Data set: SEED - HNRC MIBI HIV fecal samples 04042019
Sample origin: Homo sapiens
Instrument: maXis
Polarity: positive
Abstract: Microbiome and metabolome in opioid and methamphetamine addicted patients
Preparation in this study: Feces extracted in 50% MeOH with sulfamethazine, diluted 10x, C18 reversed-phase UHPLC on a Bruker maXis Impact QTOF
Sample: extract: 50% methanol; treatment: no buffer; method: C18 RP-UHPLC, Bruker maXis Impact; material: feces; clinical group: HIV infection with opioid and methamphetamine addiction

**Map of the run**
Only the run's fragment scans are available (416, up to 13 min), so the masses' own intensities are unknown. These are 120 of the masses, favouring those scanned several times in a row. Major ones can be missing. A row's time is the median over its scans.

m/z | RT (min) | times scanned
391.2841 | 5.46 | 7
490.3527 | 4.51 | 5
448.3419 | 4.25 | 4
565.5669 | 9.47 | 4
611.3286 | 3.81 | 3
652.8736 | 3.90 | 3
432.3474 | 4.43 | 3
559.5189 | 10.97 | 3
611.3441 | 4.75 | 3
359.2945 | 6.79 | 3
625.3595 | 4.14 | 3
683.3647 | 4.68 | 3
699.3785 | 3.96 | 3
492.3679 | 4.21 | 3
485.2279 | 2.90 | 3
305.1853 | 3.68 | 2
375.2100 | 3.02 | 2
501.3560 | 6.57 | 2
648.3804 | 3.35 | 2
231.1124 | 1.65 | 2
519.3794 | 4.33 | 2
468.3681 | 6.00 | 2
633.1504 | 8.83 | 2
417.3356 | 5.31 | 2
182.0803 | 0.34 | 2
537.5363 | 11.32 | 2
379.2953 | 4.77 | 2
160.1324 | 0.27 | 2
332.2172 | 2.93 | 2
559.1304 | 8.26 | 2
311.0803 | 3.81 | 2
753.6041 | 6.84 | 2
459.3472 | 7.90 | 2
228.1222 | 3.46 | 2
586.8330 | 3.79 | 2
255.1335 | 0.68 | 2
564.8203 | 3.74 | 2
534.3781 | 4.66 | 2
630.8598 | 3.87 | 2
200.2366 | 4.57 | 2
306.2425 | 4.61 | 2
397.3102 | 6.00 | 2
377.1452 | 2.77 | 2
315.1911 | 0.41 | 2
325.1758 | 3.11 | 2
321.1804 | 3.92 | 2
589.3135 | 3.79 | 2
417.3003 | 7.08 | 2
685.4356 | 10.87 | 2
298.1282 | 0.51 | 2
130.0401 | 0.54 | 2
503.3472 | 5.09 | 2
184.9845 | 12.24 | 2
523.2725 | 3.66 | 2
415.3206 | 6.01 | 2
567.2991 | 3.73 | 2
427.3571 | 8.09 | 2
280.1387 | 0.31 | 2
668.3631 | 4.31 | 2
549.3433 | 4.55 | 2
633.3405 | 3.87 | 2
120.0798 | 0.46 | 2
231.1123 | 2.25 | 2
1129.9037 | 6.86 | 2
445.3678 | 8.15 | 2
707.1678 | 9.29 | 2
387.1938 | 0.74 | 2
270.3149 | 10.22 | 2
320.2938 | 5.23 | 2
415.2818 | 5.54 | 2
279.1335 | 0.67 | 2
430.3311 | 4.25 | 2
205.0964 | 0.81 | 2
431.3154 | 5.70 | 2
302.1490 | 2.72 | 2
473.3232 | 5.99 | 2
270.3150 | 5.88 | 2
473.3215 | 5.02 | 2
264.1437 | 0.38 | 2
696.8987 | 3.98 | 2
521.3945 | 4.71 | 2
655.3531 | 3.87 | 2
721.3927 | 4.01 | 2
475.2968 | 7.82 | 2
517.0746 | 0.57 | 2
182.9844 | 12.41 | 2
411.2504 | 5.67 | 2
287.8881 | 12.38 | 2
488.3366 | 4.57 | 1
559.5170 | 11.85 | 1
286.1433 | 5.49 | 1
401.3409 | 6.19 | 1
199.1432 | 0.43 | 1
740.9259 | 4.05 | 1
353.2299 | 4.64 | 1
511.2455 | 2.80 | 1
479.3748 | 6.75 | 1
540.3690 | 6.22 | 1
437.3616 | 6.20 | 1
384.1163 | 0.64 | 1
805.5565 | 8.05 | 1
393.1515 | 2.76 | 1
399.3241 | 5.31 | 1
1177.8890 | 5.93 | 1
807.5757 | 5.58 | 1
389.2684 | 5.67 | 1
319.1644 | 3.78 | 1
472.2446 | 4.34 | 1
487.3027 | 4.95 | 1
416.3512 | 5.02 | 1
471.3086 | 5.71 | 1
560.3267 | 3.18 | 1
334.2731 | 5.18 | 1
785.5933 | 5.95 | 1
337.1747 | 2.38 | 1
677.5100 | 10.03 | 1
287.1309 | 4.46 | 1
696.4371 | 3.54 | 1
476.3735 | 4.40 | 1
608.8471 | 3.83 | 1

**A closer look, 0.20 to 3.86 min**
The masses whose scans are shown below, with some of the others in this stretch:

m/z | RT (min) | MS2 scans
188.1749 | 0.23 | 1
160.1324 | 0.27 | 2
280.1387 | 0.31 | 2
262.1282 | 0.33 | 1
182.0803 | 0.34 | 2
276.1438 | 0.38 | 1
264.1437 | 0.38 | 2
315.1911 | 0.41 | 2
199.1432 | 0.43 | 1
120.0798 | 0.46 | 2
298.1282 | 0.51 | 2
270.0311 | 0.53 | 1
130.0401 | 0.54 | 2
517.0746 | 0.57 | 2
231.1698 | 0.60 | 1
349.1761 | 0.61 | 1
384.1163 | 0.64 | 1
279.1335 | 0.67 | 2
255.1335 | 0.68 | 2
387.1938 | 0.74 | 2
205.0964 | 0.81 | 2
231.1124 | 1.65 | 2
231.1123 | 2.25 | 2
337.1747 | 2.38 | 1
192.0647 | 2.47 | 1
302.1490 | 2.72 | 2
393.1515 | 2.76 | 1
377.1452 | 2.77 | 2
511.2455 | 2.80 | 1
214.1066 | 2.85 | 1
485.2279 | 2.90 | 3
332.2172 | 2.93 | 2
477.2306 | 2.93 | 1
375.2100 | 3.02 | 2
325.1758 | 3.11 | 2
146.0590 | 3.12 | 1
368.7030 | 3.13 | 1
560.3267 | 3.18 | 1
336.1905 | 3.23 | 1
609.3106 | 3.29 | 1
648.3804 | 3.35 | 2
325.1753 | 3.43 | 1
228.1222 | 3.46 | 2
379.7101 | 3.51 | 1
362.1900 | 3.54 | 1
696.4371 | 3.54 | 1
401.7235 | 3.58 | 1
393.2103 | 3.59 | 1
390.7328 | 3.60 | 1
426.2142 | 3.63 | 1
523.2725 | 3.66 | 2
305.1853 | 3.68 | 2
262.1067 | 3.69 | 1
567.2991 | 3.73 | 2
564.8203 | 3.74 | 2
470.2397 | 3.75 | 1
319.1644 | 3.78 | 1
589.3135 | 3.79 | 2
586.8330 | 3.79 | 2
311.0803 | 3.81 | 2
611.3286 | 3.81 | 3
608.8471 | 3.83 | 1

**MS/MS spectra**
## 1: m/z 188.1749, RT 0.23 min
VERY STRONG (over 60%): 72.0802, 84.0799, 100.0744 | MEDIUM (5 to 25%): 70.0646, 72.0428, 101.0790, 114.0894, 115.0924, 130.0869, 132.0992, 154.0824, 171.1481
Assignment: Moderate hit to N1-Acetylspermidine, CC(=O)NCCCNCCCCN; C9H21N3O as [M+H]+. The formula is firmer than the structure.
Assigned peaks:
- 171.1481 C9H19N2O+ loss of NH3
- 100.0744 C5H10NO+ loss of C4H12N2
- 84.0799 C5H10N+
- 72.0802 C4H10N+
- 70.0646 C4H8N+

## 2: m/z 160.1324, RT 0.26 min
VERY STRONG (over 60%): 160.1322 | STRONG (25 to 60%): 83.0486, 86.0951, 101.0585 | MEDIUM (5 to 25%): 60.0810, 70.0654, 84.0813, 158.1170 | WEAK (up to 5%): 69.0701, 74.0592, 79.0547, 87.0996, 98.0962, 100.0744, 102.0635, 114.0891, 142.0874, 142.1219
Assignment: Ion formula C8H18NO2+; adduct and structure open.
Assigned peaks:
- 160.1322 precursor
- 142.1219 C8H16NO+ loss of H2O
- 101.0585 C5H9O2+ loss of C3H9N
- 100.0744 C5H10NO+ loss of C3H8O
- 98.0962 C6H12N+ loss of C2H6O2
- 86.0951 C5H12N+ loss of C3H6O2
- 83.0486 C5H7O+
- 79.0547 C6H7+
- 74.0592 C3H8NO+ loss of C5H10O
- 70.0654 C4H8N+ loss of C4H10O2
- 69.0701 C5H9+ loss of C3H9NO2
- 60.0810 C3H10N+

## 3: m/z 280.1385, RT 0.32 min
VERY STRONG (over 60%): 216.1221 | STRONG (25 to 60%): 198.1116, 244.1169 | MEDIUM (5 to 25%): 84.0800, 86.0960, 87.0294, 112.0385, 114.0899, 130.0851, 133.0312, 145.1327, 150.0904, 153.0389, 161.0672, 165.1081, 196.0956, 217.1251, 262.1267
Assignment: Likely formula C11H21NO7 ([M+H]+, ion C11H22NO7+).
Assigned peaks:
- 262.1267 C11H20NO6+ loss of H2O
- 244.1169 C11H18NO5+ loss of 2 H2O
- 216.1221 C10H18NO4+ loss of CH2O2 + H2O
- 198.1116 C10H16NO3+
- 196.0956 C10H14NO3+
- 153.0389 C4H9O6+
- 150.0904 C9H12NO+
- 130.0851 C6H12NO2+
- 114.0899 C6H12NO+
- 112.0385 C5H6NO2+
- 86.0960 C5H12N+
- 84.0800 C5H10N+
Possible structures for C11H21NO7 [M+H]+ (probability):
- 0.22 CC(C)C(NCC(=O)C(O)C(O)C(O)CO)C(=O)O
- 0.20 N-(1-Deoxy-1-fructosyl)valine, CC(C)C(NCC1(O)OC(CO)C(O)C1O)C(=O)O
- 0.19 N-(1-deoxy-fructopyranos-1-yl)-valine betaine, CC(C)C(NCC1(O)OCC(O)C(O)C1O)C(=O)O
- 0.08 CC(C)C(NC(C=O)C(O)C(O)C(O)CO)C(=O)O
- 0.31 something else

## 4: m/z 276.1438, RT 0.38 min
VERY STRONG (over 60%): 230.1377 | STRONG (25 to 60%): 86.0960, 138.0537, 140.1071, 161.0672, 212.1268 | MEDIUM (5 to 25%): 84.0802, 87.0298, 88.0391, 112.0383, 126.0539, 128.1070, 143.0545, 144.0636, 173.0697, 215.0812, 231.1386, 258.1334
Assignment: Ion formula C12H22NO6+; adduct and structure open.
Assigned peaks:
- 258.1334 C12H20NO5+ loss of H2O
- 230.1377 C11H20NO4+ loss of CH2O2
- 212.1268 C11H18NO3+ loss of CH2O2 + H2O
- 144.0636 C6H10NO3+
- 140.1071 C8H14NO+
- 138.0537 C7H8NO2+
- 128.1070 C7H14NO+
- 126.0539 C6H8NO2+
- 112.0383 C5H6NO2+
- 88.0391 C3H6NO2+
- 86.0960 C5H12N+
- 84.0802 C5H10N+

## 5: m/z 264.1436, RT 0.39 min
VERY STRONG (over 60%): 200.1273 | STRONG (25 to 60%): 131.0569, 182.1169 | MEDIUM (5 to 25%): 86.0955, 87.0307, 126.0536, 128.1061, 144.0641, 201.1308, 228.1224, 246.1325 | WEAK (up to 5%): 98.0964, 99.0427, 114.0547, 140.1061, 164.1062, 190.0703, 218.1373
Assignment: Likely formula C11H21NO6 ([M+H]+, ion C11H22NO6+).
Assigned peaks:
- 246.1325 C11H20NO5+ loss of H2O
- 228.1224 C11H18NO4+ loss of 2 H2O
- 200.1273 C10H18NO3+ loss of CH2O2 + H2O
- 190.0703 C7H12NO5+ loss of C4H10O
- 182.1169 C10H16NO2+
- 144.0641 C6H10NO3+
- 128.1061 C7H14NO+
- 126.0536 C6H8NO2+
- 99.0427 C5H7O2+
- 98.0964 C6H12N+
- 86.0955 C5H12N+
Possible structures for C11H21NO6 [M+H]+ (probability):
- 0.19 CC(C)CC(NCC(=O)C(O)C(O)CO)C(=O)O
- 0.16 CC(C)CC(NCC1(O)OCC(O)C1O)C(=O)O (in silico)
- 0.65 something else

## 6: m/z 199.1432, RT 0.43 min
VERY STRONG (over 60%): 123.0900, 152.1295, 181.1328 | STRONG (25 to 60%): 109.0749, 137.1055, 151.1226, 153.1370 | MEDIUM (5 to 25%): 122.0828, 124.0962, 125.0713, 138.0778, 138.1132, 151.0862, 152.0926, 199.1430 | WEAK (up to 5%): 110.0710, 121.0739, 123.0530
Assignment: Ion formula C10H19N2O2+; adduct and structure open.
Assigned peaks:
- 199.1430 precursor
- 181.1328 C10H17N2O+ loss of H2O
- 153.1370 C9H17N2+ loss of CH2O2
- 152.0926 C8H12N2O+•
- 151.1226 C9H15N2+ loss of CH4O2
- 151.0862 C8H11N2O+
- 138.0778 C7H10N2O+•
- 137.1055 C8H13N2+ loss of C2H6O2
- 123.0900 C7H11N2+ loss of C3H8O2
- 122.0828 C7H10N2+•
- 109.0749 C6H9N2+ loss of C4H10O2

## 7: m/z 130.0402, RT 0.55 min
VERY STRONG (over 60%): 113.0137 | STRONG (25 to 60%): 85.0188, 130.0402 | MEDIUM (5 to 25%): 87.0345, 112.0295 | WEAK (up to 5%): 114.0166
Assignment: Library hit: 5-Fluorocytosine; C4H4FN3O; [M+H]+; Nc1[nH]c(=O)ncc1F.
Assigned peaks:
- 130.0402 precursor
- 113.0137 C4H2FN2O+ loss of NH3
- 112.0295 C4H3FN3+ loss of H2O
- 87.0345 C3H4FN2+ loss of HNCO
- 85.0188 C3H2FN2+ loss of CH3NO

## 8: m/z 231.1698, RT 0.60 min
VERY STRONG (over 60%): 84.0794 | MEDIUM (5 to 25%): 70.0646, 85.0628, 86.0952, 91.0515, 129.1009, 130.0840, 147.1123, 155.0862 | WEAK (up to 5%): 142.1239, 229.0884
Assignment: Likely formula C11H22N2O3 ([M+H]+, ion C11H23N2O3+).
Assigned peaks:
- 147.1123 C6H15N2O2+ loss of C5H8O
- 129.1009 C6H13N2O+
- 86.0952 C5H12N+
- 84.0794 C5H10N+
- 70.0646 C4H8N+
Possible structures for C11H22N2O3 [M+H]+ (probability):
- 0.12 6-amino-2-(3-methylbutanoylamino)hexanoic acid, CC(C)CC(=O)NC(CCCCN)C(=O)O
- 0.05 Lys-C5:0, CCCCC(=O)NC(CCCCN)C(=O)O (in silico)
- 0.83 something else

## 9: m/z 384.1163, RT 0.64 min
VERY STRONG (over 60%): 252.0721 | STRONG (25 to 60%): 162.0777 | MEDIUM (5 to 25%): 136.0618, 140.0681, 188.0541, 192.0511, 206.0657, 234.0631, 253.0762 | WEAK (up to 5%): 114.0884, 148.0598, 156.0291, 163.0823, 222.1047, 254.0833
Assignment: C14H17N5O8, seen as [M+H]+. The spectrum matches S-N6-succinyladenosine, O=C(O)CC(Nc1ncnc2c1ncn2C1OC(CO)C(O)C1O)C(=O)O (MSI level 2).
Assigned peaks:
- 234.0631 C11H10N2O4+•
- 192.0511 C7H6N5O2+
- 162.0777 C9H10N2O+•

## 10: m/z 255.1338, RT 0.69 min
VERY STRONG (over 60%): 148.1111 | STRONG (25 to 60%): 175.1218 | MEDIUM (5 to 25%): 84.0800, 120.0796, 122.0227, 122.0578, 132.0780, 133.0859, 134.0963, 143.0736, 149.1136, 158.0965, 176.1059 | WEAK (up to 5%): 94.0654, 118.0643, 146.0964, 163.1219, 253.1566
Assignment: Likely formula C12H18N2O4 ([M+H]+, ion C12H19N2O4+).
Assigned peaks:
- 176.1059 C11H14NO+ loss of CH5NO3
- 175.1218 C11H15N2+ loss of CH4O4
- 148.1111 C10H14N+
- 146.0964 C10H12N+
- 134.0963 C9H12N+
- 133.0859 C6H13O3+
- 122.0227 C6H4NO2+
- 120.0796 C8H10N+
- 118.0643 C8H8N+
- 84.0800 C5H10N+

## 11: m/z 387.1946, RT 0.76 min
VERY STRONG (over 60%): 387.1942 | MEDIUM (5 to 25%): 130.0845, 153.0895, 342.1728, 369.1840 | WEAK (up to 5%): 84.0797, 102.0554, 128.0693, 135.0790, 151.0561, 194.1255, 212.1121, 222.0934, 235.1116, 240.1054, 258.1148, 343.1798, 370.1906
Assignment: Losses from the precursor: CH3NO to 342.1728. Small ions: 84.0797 C5H10N+. Possible markers: 84.0797 (lysine or pipecolate immonium).

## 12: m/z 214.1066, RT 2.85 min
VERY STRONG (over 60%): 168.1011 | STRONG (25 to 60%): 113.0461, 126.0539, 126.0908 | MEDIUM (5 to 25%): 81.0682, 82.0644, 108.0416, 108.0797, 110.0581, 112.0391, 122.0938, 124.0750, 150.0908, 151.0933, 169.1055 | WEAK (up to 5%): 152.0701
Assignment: Likely formula C10H15NO4 ([M+H]+, ion C10H16NO4+).
Assigned peaks:
- 168.1011 C9H14NO2+ loss of CH2O2
- 152.0701 C8H10NO2+ loss of C2H6O2
- 150.0908 C9H12NO+ loss of CH2O2 + H2O
- 126.0908 C7H12NO+ loss of C3H4O3
- 126.0539 C6H8NO2+ loss of C4H8O2
- 124.0750 C7H10NO+ loss of C3H6O3
- 112.0391 C5H6NO2+
- 108.0797 C7H10N+
- 82.0644 C5H8N+
Possible structures for C10H15NO4 [M+H]+ (probability):
- 0.04 kainic acid, C=C(C)C1CNC(C(=O)O)C1CC(=O)O
- 0.04 CC1(C)OC(=O)CC2C(C(=O)O)NCC21
- 0.04 CC(=O)C=CC(=O)NC(C(=O)O)C(C)C (in silico)
- 0.88 something else

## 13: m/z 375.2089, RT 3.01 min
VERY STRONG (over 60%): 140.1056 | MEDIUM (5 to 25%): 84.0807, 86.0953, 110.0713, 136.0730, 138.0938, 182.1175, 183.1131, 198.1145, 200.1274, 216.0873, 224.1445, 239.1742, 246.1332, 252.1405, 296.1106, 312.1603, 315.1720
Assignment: Small ions: 86.0953 C5H12N+, 84.0807 C5H10N+. Possible markers: 86.0953 (leucine or isoleucine immonium).

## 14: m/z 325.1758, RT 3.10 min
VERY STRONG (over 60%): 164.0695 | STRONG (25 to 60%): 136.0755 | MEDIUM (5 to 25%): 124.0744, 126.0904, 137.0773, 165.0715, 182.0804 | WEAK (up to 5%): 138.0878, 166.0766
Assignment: Best ion formula, uncertain: C16H25N2O5+. The call may need more than this one scan.
Assigned peaks:
- 182.0804 C9H12NO3+
- 164.0695 C9H10NO2+
- 136.0755 C8H10NO+
- 126.0904 C7H12NO+
- 124.0744 C7H10NO+

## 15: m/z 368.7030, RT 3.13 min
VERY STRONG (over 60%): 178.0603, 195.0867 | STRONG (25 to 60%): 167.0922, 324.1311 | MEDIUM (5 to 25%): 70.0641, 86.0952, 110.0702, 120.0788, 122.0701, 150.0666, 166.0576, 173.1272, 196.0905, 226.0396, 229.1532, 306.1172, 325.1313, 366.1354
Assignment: Small ions: 122.0701 C6H8N3+, 110.0702 C5H8N3+, 86.0952 C5H12N+, 70.0641 C4H8N+. Possible markers: 110.0702 (histidine immonium), 70.0641 (proline immonium).

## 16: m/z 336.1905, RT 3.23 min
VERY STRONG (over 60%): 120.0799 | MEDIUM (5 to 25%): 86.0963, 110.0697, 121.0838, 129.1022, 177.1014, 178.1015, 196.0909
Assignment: Likely formula C17H25N3O4 ([M+H]+, ion C17H26N3O4+).
Assigned peaks:
- 177.1014 C10H13N2O+
- 129.1022 C6H13N2O+
- 120.0799 C8H10N+
- 110.0697 C5H8N3+
- 86.0963 C5H12N+
Possible structures for C17H25N3O4 [M+H]+ (probability):
- 0.20 Gly-Phe-Leu, CC(C)CC(NC(=O)C(Cc1ccccc1)NC(=O)CN)C(=O)O
- 0.06 Gly-Phe-Ile, CCC(C)C(NC(=O)C(Cc1ccccc1)NC(=O)CN)C(=O)O
- 0.03 Phe-Gly-Leu, CC(C)CC(NC(=O)CNC(=O)C(N)Cc1ccccc1)C(=O)O
- 0.71 something else

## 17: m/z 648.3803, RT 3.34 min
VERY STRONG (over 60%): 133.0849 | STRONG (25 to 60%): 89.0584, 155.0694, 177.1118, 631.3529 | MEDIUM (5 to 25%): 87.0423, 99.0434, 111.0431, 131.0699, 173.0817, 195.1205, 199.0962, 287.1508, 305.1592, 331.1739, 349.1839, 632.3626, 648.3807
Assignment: Likely formula C28H54O15 ([M+NH4]+, ion C28H58NO15+).
Assigned peaks:
- 648.3807 precursor
- 631.3529 C28H55O15+ loss of NH3
- 349.1839 C16H29O8+
- 331.1739 C16H27O7+
- 305.1592 C14H25O7+
- 287.1508 C17H21NO3+•
- 199.0962 C10H15O4+
- 195.1205 C8H19O5+
- 177.1118 C8H17O4+
- 155.0694 C8H11O3+
- 133.0849 C6H13O3+
- 131.0699 C6H11O3+
- 111.0431 C6H7O2+
- 99.0434 C5H7O2+
- 89.0584 C4H9O2+
Possible structures for C28H54O15 [M+NH4]+ (probability):
- 0.08 OCCOCCOCCOCCOCCOCCOC1COC2C(OCCOCCOCCOCCOCCO)COC12 (in silico)
- 0.05 O=C(O)CCCCC(=O)OCCOCCOCCOCCOCCOCCOCCOCCOCCOCCOCCO
- 0.87 something else

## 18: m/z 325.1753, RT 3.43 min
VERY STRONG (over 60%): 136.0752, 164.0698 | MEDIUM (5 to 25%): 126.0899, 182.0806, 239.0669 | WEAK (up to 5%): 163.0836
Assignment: Best ion formula, uncertain: C16H25N2O5+. The call may need more than this one scan.
Assigned peaks:
- 182.0806 C9H12NO3+
- 164.0698 C9H10NO2+
- 136.0752 C8H10NO+
- 126.0899 C7H12NO+

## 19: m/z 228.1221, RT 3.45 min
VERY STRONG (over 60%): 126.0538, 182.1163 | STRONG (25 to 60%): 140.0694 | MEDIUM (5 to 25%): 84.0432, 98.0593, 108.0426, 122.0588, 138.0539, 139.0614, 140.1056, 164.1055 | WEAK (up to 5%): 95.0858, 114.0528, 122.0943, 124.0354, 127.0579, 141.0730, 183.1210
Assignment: Likely formula C11H17NO4 ([M+H]+, ion C11H18NO4+).
Assigned peaks:
- 182.1163 C10H16NO2+ loss of CH2O2
- 164.1055 C10H14NO+ loss of CH2O2 + H2O
- 140.1056 C8H14NO+ loss of C3H4O3
- 140.0694 C7H10NO2+ loss of C4H8O2
- 138.0539 C7H8NO2+ loss of C4H10O2
- 126.0538 C6H8NO2+
- 122.0588 C7H8NO+
- 108.0426 C6H6NO+
- 98.0593 C5H8NO+
- 84.0432 C4H6NO+

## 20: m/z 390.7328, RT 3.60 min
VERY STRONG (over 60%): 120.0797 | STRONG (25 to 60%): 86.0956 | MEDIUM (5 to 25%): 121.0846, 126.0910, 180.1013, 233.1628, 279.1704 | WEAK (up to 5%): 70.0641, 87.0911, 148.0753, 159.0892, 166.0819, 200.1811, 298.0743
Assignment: Small ions: 126.0910 C7H12NO+, 120.0797 C8H10N+, 86.0956 C5H12N+. Possible markers: 120.0797 (phenylalanine immonium), 86.0956 (leucine or isoleucine immonium).

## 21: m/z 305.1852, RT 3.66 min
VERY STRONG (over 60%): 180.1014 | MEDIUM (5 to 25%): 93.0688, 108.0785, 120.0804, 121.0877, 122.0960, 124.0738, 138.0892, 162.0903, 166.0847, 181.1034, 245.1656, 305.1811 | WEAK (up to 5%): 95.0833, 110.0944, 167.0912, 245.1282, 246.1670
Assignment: Ion formula C17H25N2O3+; adduct and structure open.
Assigned peaks:
- 305.1811 precursor
- 245.1282 C14H17N2O2+ loss of C3H8O
- 180.1014 C10H14NO2+
- 166.0847 C9H12NO2+
- 162.0903 C10H12NO+
- 124.0738 C7H10NO+
- 122.0960 C8H12N+
- 121.0877 C8H11N+•
- 120.0804 C8H10N+
- 93.0688 C7H9+

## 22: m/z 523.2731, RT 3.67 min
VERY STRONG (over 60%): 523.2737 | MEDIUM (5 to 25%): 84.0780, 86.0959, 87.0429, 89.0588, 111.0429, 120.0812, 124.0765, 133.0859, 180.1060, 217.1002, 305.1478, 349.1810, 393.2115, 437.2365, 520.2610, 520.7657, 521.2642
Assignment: Small ions: 133.0859 C6H13O3+, 89.0588 C4H9O2+, 87.0429 C4H7O2+, 86.0959 C5H12N+. Possible markers: 133.0859 (polyethylene glycol unit), 89.0588 (polyethylene glycol unit), 86.0959 (leucine or isoleucine immonium).

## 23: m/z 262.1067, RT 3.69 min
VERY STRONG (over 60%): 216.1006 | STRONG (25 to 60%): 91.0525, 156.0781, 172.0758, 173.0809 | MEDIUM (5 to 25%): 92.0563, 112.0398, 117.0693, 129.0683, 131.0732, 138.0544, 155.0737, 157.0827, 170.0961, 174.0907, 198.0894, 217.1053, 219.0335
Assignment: Likely formula C14H15NO4 ([M+H]+, ion C14H16NO4+).
Assigned peaks:
- 216.1006 C13H14NO2+ loss of CH2O2
- 198.0894 C13H12NO+ loss of CH2O2 + H2O
- 174.0907 C11H12NO+ loss of C3H4O3
- 170.0961 C12H12N+ loss of C2H4O4
- 138.0544 C7H8NO2+
- 129.0683 C10H9+
- 117.0693 C9H9+
- 91.0525 C7H7+

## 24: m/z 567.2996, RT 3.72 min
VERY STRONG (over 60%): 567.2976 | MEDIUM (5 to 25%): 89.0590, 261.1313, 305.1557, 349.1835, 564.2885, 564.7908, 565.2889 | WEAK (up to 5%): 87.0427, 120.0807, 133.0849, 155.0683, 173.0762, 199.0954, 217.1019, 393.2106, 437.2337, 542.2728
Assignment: Small ions: 120.0807 C8H10N+, 89.0590 C4H9O2+, 87.0427 C4H7O2+. Possible markers: 89.0590 (polyethylene glycol unit).

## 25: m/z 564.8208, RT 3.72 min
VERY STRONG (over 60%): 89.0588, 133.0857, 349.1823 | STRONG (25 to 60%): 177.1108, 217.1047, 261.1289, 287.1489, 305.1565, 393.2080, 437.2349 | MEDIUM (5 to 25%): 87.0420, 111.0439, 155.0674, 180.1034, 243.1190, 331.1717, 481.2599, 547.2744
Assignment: Small ions: 133.0857 C6H13O3+, 111.0439 C6H7O2+, 89.0588 C4H9O2+. Possible markers: 133.0857 (polyethylene glycol unit), 89.0588 (polyethylene glycol unit).

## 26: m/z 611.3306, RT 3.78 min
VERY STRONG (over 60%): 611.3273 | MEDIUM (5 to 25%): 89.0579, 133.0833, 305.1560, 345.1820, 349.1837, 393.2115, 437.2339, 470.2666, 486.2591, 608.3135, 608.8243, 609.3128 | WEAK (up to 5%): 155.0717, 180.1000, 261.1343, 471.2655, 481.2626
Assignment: Unassigned.

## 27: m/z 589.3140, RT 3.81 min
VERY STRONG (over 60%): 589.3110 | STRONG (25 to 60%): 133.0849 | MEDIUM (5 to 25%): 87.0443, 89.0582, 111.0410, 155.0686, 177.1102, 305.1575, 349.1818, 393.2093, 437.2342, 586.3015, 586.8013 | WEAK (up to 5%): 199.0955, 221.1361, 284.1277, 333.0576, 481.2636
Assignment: Small ions: 89.0582 C4H9O2+, 87.0443 C4H7O2+. Possible markers: 89.0582 (polyethylene glycol unit).

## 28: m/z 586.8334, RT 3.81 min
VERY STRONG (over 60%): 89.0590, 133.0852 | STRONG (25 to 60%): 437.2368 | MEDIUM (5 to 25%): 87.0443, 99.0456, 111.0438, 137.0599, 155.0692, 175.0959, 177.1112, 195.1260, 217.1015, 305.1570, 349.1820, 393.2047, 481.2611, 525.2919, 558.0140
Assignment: Small ions: 111.0438 C6H7O2+, 89.0590 C4H9O2+, 87.0443 C4H7O2+. Possible markers: 89.0590 (polyethylene glycol unit).

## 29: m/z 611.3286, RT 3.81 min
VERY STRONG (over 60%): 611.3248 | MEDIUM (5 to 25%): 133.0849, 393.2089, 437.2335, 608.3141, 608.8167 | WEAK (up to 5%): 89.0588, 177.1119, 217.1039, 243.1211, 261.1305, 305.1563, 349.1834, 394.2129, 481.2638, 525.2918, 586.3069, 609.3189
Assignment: Small ions: 89.0588 C4H9O2+. Possible markers: 89.0588 (polyethylene glycol unit).

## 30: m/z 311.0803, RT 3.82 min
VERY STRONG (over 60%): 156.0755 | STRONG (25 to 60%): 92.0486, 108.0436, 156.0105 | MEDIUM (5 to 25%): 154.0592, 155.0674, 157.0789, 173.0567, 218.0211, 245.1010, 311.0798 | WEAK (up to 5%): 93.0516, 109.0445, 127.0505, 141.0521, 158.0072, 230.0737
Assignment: [M+H]+ of C12H14N4O4S, probably Sulfadimethoxine, COc1cc(NS(=O)(=O)c2ccc(N)cc2)nc(OC)n1. Likely class: Benzene and substituted derivatives.
Assigned peaks:
- 311.0798 precursor
- 245.1010 C12H13N4O2+ loss of H2O2S
- 218.0211 C6H8N3O4S+ loss of C6H7N
- 156.0755 C6H10N3O2+
- 156.0105 C6H6NO2S+
- 154.0592 C6H8N3O2+
- 108.0436 C6H6NO+
- 92.0486 C6H6N+
Possible structures for C12H14N4O4S [M+H]+ (probability):
- 0.79 Sulfadimethoxine, COc1cc(NS(=O)(=O)c2ccc(N)cc2)nc(OC)n1
- 0.09 sulphamoprine, COc1cc(OC)nc(NS(=O)(=O)c2ccc(N)cc2)n1
- 0.05 Sulfadoxine, COc1ncnc(NS(=O)(=O)c2ccc(N)cc2)c1OC
- 0.07 something else

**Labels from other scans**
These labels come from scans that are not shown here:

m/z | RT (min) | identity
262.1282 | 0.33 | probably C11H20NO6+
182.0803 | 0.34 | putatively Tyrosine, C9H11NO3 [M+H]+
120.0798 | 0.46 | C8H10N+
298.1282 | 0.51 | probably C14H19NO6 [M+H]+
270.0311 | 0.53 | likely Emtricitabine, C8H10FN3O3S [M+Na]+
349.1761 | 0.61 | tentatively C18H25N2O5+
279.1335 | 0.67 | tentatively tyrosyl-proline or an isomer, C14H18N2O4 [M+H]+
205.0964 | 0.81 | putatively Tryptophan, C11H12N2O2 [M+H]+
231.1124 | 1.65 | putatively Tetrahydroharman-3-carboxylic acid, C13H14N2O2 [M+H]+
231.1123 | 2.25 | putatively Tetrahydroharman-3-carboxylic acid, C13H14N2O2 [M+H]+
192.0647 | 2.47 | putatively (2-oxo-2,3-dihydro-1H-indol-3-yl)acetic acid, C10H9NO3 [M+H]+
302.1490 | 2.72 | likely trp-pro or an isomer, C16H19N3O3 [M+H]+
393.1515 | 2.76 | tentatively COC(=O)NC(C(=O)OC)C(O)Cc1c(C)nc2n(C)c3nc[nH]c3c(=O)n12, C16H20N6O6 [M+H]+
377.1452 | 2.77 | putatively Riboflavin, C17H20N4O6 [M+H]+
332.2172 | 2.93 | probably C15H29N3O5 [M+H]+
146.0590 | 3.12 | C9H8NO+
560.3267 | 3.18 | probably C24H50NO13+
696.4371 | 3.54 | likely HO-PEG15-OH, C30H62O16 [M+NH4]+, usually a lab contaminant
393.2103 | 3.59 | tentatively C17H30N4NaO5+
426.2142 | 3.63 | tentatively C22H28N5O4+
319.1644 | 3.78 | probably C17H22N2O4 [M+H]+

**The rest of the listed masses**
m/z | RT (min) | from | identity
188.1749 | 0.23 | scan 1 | tentatively N1-Acetylspermidine or an isomer, C9H21N3O [M+H]+
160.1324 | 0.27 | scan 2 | C8H18NO2+
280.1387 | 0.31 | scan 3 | probably C11H21NO7 [M+H]+
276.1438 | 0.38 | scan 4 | C12H22NO6+
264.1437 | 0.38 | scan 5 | probably C11H21NO6 [M+H]+
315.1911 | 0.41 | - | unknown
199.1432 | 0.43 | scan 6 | C10H19N2O2+
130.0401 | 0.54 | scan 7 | putatively 5-Fluorocytosine, C4H4FN3O [M+H]+
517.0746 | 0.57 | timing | probably [2M+Na]+ of the molecule that gives 270.0311 (likely Emtricitabine)
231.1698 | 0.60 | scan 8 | probably C11H22N2O3 [M+H]+
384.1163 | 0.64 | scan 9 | putatively S-N6-succinyladenosine, C14H17N5O8 [M+H]+
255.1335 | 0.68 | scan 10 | probably C12H18N2O4 [M+H]+
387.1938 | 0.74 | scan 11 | unknown
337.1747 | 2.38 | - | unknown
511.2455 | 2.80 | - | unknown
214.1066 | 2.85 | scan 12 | probably C10H15NO4 [M+H]+
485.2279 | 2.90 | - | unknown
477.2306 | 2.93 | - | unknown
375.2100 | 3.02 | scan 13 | unknown
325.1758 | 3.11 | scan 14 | tentatively C16H25N2O5+
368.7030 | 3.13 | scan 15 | unknown
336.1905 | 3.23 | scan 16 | probably C17H25N3O4 [M+H]+
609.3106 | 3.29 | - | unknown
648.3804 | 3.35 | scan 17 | probably C28H54O15 [M+NH4]+
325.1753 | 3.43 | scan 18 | tentatively C16H25N2O5+
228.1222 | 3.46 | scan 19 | probably C11H17NO4 [M+H]+
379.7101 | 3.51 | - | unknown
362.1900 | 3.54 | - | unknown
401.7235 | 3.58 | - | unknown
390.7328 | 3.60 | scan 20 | unknown
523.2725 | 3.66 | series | probably an ethoxylated polymer, one of a series 44.026 Da apart in neutral mass
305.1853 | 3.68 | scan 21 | C17H25N2O3+
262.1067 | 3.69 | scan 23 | probably C14H15NO4 [M+H]+
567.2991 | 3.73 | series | probably an ethoxylated polymer, one of a series 44.026 Da apart in neutral mass
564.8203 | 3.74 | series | probably an ethoxylated polymer, one of a series 44.026 Da apart in neutral mass
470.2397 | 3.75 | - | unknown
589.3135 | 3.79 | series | probably an ethoxylated polymer, one of a series 44.026 Da apart in neutral mass
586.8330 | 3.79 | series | probably an ethoxylated polymer, one of a series 44.026 Da apart in neutral mass
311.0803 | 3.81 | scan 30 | likely Sulfadimethoxine, C12H14N4O4S [M+H]+, often an added standard
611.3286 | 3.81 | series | probably an ethoxylated polymer, one of a series 44.026 Da apart in neutral mass
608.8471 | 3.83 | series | probably an ethoxylated polymer, one of a series 44.026 Da apart in neutral mass

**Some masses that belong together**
- At 0.53 min, 2 masses probably come from one molecule, likely Emtricitabine (C8H10FN3O3S): 270.0311 [M+Na]+ and 517.0746 [2M+Na]+.